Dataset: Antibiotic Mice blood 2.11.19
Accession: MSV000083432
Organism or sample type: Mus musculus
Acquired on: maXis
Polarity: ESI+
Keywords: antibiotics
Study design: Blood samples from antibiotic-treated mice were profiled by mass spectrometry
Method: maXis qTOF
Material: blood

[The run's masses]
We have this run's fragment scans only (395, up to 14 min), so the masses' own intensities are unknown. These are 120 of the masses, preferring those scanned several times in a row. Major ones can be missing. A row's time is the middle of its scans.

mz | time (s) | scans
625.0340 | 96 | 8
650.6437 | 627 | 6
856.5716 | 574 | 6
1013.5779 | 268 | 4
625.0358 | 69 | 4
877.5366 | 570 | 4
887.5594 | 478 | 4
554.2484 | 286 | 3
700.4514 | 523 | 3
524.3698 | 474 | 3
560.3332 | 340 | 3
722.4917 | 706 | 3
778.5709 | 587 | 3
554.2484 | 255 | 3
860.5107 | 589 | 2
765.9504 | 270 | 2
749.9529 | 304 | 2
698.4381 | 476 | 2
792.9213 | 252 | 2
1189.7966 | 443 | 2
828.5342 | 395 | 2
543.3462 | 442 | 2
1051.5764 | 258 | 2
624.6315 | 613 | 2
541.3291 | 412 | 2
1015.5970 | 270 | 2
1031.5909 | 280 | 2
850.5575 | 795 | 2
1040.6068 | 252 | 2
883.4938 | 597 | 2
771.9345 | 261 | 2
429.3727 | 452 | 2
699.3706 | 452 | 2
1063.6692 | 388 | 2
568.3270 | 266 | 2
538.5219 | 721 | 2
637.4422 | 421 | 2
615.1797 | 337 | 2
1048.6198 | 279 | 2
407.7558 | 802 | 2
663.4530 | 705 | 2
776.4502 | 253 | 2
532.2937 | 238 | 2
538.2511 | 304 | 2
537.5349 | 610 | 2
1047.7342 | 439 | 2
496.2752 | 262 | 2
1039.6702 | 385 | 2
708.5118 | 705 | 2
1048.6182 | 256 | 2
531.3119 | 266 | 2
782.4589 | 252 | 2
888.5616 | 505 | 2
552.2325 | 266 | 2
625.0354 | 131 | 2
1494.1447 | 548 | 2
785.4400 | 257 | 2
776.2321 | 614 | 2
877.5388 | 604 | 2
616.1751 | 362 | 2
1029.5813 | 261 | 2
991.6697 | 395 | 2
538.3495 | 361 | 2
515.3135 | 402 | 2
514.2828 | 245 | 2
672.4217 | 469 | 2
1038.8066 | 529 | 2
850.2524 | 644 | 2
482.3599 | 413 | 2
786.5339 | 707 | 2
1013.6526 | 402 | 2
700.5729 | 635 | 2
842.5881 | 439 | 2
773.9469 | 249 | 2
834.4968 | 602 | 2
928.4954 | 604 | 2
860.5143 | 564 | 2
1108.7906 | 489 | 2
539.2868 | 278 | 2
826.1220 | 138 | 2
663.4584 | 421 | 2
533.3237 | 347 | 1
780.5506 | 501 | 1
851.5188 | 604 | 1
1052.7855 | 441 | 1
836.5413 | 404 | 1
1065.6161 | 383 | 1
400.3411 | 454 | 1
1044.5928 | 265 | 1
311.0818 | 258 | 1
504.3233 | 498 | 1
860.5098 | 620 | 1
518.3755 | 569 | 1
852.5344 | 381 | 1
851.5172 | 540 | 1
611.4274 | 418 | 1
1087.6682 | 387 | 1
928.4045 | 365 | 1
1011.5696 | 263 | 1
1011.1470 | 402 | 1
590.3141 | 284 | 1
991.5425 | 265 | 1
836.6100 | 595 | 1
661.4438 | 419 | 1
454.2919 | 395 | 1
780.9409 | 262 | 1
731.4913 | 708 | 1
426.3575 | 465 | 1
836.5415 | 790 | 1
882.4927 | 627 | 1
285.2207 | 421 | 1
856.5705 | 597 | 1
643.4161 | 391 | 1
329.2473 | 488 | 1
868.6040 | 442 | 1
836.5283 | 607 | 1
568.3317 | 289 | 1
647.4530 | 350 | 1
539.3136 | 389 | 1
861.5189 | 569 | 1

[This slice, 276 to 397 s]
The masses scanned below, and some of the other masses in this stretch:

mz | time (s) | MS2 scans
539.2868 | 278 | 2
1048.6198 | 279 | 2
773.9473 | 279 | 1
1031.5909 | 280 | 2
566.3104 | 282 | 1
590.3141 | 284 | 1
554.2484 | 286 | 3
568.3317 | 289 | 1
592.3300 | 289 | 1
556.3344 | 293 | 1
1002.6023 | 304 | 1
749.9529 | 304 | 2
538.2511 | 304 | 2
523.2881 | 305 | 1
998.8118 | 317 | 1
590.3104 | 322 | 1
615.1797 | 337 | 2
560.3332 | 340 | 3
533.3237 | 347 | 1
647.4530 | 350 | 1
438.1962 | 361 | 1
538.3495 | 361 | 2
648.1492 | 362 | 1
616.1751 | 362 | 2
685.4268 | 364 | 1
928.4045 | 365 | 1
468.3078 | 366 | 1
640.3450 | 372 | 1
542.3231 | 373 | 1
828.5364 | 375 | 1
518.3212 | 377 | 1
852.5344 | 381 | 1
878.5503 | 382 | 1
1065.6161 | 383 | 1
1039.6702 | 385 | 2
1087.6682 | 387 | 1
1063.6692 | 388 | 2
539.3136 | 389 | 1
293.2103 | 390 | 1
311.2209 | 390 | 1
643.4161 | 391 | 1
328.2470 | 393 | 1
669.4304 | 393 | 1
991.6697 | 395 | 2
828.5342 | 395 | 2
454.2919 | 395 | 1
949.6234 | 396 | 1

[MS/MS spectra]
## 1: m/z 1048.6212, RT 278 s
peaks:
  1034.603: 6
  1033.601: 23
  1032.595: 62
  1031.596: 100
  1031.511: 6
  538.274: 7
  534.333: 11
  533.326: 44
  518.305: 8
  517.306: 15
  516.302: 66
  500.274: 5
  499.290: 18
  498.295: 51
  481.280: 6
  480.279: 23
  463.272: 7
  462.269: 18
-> Tentative composition C52H94N3O14S2+. Another ion of the same compound would help confirm this. Confidence 0.83.
Peak assignments: m/z 1032.595 C52H92N2O14S2+•

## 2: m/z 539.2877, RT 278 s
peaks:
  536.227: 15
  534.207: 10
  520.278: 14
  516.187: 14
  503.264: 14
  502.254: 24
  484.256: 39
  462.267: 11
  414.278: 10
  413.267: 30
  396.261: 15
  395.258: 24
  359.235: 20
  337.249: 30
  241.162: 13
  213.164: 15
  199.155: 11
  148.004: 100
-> Losses from the precursor: 2 H2O to 503.264. No formula scored well. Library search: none.

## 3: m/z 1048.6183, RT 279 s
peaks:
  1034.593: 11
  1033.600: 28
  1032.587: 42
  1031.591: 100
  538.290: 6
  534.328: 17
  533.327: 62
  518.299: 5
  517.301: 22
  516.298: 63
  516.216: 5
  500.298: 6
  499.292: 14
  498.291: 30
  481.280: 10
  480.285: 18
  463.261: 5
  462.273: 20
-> The ion is C52H94N3O14S2+. Another ion of the same compound would help confirm this. Confidence 0.93.
Peak assignments: m/z 462.273 C28H36N3O3+; m/z 1031.591 C52H91N2O14S2+; m/z 1032.587 C51H90N3O14S2+

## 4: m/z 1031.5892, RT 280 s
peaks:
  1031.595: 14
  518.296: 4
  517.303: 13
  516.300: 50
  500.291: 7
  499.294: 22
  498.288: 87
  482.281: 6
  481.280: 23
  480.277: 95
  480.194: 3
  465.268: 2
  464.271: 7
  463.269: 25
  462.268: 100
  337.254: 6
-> The ion is C52H91N2O14S2+. Confidence 0.94. Class: Steroids and steroid derivatives.
Peak assignments: m/z 337.254 C21H37OS+; m/z 1031.595 C52H91N2O14S2+ precursor

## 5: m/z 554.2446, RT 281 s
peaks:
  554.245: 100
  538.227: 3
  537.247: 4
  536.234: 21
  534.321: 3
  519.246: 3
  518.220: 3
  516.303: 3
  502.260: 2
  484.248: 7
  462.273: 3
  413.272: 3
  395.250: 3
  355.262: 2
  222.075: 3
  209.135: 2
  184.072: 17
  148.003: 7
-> Losses from the precursor: H2O to 536.234, 2 H2O to 518.220. No formula scored well. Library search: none.

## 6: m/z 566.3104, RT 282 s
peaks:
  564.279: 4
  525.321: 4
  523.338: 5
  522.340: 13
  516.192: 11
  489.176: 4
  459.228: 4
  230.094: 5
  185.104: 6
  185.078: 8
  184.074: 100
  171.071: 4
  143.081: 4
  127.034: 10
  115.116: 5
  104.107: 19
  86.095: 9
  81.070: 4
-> Low-mass fragments fit 104.107 C5H14NO+, 86.095 C5H12N+. No formula scored well. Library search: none.

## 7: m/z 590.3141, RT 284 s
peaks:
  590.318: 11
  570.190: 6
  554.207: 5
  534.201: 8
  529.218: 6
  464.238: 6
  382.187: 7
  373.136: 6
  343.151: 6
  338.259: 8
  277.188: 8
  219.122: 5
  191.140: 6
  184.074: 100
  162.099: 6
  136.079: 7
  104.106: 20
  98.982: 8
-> Low-mass fragments fit 104.106 C5H14NO+. No formula scored well. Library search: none.

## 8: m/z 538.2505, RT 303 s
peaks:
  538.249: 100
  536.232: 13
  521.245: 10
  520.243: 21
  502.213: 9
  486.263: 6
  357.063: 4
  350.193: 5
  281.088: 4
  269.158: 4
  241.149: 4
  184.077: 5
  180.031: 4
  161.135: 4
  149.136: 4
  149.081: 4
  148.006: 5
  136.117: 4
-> Tentative formulas, best first: C27H35F3N3O5+ 0.11. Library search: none.

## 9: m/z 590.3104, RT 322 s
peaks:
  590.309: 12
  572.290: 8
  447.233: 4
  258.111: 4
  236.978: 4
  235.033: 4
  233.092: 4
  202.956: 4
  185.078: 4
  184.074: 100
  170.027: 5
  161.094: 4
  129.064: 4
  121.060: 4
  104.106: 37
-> Tentative composition C28H49NO10P+. Confidence 0.51.
Peak assignments: m/z 104.106 C5H14NO+; m/z 447.233 C18H40O10P+; m/z 590.309 C28H49NO10P+ precursor
Possible structures (probability): 2-(prostaglandin G2)-glycero-3-phosphocholine, CCCCCC(C=CC1C2CC(OO2)C1CC=CCCCC(=O)OC(CO)COP(=O)([O-])OCC[N+](C)(C)C)OO as [M+H-H2O]+, p=0.07; CCC=CCC(O)C=CC1C2CC(OO2)C1CC=CCCCC(=O)OC(CO)COP(=O)([O-])OCC[N+](C)(C)C as [M+H]+ (in silico), p=0.04; none of these, p=0.89

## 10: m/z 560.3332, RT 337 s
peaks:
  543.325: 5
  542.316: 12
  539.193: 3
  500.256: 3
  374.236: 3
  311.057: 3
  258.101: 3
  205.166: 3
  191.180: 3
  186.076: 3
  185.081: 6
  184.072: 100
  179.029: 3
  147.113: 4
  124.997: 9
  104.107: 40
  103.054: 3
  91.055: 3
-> Likely formula C28H50NO8P ([M+H]+, ion C28H51NO8P+). Confidence 0.96. Class: Glycerophospholipids.
Peak assignments: m/z 104.107 C5H14NO+; m/z 185.081 C9H13O4+

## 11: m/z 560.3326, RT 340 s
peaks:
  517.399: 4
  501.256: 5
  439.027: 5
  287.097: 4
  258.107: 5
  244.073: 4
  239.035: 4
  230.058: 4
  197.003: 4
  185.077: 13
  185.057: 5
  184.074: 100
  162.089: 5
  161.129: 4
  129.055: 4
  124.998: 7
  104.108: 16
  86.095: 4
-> Likely the lipid PC 20:3 (C28H50NO8P, [M+H]+). Confidence 0.77.
Peak assignments: m/z 104.108 C5H14NO+; m/z 129.055 C6H9O3+; m/z 185.057 C5H14O5P+

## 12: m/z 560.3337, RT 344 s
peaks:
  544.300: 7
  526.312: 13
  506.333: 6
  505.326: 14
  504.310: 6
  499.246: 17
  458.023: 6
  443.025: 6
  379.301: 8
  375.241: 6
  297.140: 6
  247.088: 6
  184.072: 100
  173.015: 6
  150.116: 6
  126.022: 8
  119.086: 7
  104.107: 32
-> Tentative composition C28H51NO8P+. Confidence 0.75. Class: Glycerophospholipids.
Peak assignments: m/z 104.107 C5H14NO+; m/z 119.086 C9H11+; m/z 379.301 C27H39O+; m/z 504.310 C25H47NO7P+; m/z 505.326 C26H50O7P+; m/z 544.300 C27H47NO8P+

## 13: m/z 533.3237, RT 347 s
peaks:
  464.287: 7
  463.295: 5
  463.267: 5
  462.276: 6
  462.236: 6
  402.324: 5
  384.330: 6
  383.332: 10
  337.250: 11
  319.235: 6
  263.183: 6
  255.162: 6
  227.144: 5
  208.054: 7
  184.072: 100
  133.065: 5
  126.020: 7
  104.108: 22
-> Low-mass fragments fit 104.108 C5H14NO+. Tentative formulas, best first: C26H49N2O7S+ 0.09. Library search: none.

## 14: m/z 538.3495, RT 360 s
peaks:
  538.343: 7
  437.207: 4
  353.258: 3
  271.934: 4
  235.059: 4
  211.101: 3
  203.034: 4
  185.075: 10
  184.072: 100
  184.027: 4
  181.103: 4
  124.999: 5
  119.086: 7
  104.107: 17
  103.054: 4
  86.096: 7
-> Likely the lipid LPC 18:1;O (C26H52NO8P, [M+H]+). Confidence 0.87.
Peak assignments: m/z 86.096 C5H12N+; m/z 103.054 C8H7+; m/z 104.107 C5H14NO+; m/z 119.086 C9H11+; m/z 124.999 C2H6O4P+; m/z 538.343 C26H53NO8P+ precursor

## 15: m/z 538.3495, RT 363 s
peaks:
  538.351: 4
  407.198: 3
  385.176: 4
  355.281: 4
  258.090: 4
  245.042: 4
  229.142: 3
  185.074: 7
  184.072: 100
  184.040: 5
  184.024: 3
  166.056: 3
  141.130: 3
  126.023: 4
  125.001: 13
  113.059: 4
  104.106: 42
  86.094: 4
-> Likely the lipid LPC 18:1;O (C26H52NO8P, [M+H]+). Confidence 0.88.
Peak assignments: m/z 104.106 C5H14NO+; m/z 538.351 C26H53NO8P+ precursor

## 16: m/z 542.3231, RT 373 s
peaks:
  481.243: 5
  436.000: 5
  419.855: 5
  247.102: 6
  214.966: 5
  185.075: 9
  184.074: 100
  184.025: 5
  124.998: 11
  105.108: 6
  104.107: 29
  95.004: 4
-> Fragments are those of a lysophosphatidylcholine. Mass fits LPC 20:5, C28H48NO7P, as [M+H]+.
Peak assignments: m/z 104.107 C5H14NO+; m/z 124.998 C2H6O4P+

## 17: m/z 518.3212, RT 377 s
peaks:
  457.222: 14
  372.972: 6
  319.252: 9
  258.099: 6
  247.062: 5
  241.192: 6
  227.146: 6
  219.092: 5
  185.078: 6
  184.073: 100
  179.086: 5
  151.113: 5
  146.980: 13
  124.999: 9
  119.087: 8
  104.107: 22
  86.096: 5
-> Likely the lipid LPC 18:3 (C26H48NO7P, [M+H]+). Confidence 0.72.
Peak assignments: m/z 86.096 C5H12N+; m/z 104.107 C5H14NO+; m/z 124.999 C2H6O4P+

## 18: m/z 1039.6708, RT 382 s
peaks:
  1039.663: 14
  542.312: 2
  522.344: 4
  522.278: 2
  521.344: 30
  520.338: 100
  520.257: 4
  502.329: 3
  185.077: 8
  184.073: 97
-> Tentative composition C52H101N2O14P2+. Much of the strong signal is not assigned to this ion.

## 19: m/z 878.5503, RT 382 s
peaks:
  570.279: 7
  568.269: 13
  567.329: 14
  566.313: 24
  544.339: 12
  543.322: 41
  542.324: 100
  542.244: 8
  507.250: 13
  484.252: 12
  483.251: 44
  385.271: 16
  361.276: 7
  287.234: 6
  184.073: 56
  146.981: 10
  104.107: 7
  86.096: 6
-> Low-mass fragments fit 104.107 C5H14NO+, 86.096 C5H12N+. No formula scored well. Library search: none.

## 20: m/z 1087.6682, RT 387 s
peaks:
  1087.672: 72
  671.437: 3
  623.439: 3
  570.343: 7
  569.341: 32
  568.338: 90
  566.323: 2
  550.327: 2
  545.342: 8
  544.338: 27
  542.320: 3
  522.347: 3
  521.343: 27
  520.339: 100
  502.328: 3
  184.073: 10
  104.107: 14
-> Tentative composition C56H101N2O14P2+. Another ion of the same compound would help confirm this. Much of the strong signal is not assigned to this ion.

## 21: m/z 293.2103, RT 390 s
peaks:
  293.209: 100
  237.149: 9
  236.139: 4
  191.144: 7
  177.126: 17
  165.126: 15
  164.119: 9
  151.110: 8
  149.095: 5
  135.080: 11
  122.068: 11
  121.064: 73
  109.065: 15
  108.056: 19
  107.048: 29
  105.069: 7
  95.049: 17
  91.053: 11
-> The ion is C18H29O3+. Confidence 0.99.
Peak assignments: m/z 95.049 C6H7O+; m/z 105.069 C8H9+; m/z 107.048 C7H7O+; m/z 108.056 C7H8O+•; m/z 109.065 C7H9O+; m/z 121.064 C8H9O+; m/z 135.080 C9H11O+; m/z 149.095 C10H13O+; m/z 164.119 C11H16O+•; m/z 165.126 C11H17O+; m/z 177.126 C12H17O+; m/z 191.144 C13H19O+; m/z 293.209 C18H29O3+ precursor
Possible structures for C18H28O3 [M+H]+ (probability): FA 18:4+1O, CCC=CCC1C(=O)C=CC1CCCCCCCC(=O)O, p=0.30; 8-[5-[(E)-hex-1-enyl]furan-2-yl]octanoic acid, CCCCC=Cc1ccc(CCCCCCCC(=O)O)o1, p=0.04; none of these, p=0.66

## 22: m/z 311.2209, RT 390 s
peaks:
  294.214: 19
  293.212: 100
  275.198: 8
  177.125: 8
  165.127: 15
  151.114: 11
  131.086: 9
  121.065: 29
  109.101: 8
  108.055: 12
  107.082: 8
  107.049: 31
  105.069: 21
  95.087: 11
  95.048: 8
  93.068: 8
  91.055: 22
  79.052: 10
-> The ion is C18H31O4+. Confidence 0.99.
Peak assignments: m/z 95.048 C6H7O+; m/z 105.069 C8H9+; m/z 107.049 C7H7O+; m/z 109.101 C8H13+; m/z 121.065 C8H9O+; m/z 165.127 C11H17O+; m/z 275.198 C18H27O2+; m/z 293.212 C18H29O3+

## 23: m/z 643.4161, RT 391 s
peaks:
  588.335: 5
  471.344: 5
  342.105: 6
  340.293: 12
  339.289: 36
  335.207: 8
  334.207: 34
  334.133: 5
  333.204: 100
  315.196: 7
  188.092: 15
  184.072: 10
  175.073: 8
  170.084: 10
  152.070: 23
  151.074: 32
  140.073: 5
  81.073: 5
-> Tentative composition C36H60NaO8+. This scan alone may not settle the call. Confidence 0.80.
Peak assignments: m/z 151.074 C9H11O2+; m/z 175.073 C9H12NaO2+; m/z 315.196 C20H27O3+; m/z 339.289 C21H39O3+

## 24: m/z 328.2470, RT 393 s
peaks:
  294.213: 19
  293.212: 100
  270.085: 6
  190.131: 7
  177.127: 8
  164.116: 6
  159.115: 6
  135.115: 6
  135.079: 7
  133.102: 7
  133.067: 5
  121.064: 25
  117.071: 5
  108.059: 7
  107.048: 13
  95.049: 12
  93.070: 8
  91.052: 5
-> Tentative composition C18H34NO4+. Confidence 0.56.
Peak assignments: m/z 93.070 C7H9+; m/z 95.049 C6H7O+; m/z 107.048 C7H7O+; m/z 121.064 C8H9O+; m/z 133.102 C10H13+; m/z 177.127 C12H17O+; m/z 293.212 C18H29O3+

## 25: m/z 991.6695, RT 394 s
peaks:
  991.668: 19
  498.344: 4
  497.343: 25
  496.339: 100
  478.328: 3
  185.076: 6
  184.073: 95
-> The ion is C48H101N2O14P2+. Confidence 0.98. Class: Glycerophospholipids.

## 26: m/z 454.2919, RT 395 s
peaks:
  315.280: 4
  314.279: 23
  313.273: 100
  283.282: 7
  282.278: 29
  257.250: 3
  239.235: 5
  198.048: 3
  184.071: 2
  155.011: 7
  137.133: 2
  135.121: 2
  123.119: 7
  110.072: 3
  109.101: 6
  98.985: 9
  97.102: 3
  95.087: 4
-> Lipid: LPE 16:0 (C21H44NO7P, [M+H]+). Branching and the place of the chain on the backbone are not determined.
Peak assignments: m/z 109.101 C8H13+; m/z 239.235 C16H31O+; m/z 282.278 C18H36NO+; m/z 313.273 C19H37O3+

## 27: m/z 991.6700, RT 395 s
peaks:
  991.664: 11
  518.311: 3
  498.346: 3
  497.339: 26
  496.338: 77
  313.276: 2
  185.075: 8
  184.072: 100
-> The ion is C48H101N2O14P2+. Confidence 0.98. Class: Glycerophospholipids.

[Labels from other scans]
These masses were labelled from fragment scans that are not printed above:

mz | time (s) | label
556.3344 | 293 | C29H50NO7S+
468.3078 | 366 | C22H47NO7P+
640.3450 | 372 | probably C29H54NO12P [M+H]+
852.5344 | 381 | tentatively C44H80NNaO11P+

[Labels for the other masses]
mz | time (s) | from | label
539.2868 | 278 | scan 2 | no label
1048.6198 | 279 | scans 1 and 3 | tentatively C52H94N3O14S2+
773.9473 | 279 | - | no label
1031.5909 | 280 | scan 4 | C52H91N2O14S2+
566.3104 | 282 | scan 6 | no label
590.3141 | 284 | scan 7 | no label
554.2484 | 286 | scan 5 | no label
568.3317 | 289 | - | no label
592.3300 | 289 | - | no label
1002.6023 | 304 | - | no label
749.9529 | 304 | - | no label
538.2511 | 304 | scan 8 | no label
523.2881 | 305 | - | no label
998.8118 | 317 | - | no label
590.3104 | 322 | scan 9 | tentatively C28H49NO10P+
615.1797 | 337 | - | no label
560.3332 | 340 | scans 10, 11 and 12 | likely PC 20:3, C28H50NO8P [M+H]+
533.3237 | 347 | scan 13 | no label
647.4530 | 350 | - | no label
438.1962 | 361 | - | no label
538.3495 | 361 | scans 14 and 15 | likely LPC 18:1;O, C26H52NO8P [M+H]+
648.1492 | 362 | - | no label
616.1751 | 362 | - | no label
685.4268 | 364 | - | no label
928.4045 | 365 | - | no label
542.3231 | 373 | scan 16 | LPC 20:5, C28H48NO7P [M+H]+
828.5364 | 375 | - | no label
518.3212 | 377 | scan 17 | likely LPC 18:3, C26H48NO7P [M+H]+
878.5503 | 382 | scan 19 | no label
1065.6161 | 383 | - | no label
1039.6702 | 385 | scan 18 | tentatively C52H101N2O14P2+ (the spectrum may be mixed)
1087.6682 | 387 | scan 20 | tentatively C56H101N2O14P2+ (the spectrum may be mixed)
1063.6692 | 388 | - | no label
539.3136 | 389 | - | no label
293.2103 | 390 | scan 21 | C18H29O3+
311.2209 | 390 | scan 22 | C18H31O4+
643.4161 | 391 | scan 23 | tentatively C36H60NaO8+
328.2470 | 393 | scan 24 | tentatively C18H34NO4+
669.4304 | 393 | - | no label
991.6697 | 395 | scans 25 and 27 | C48H101N2O14P2+
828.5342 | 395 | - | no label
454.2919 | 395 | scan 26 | LPE 16:0, C21H44NO7P [M+H]+
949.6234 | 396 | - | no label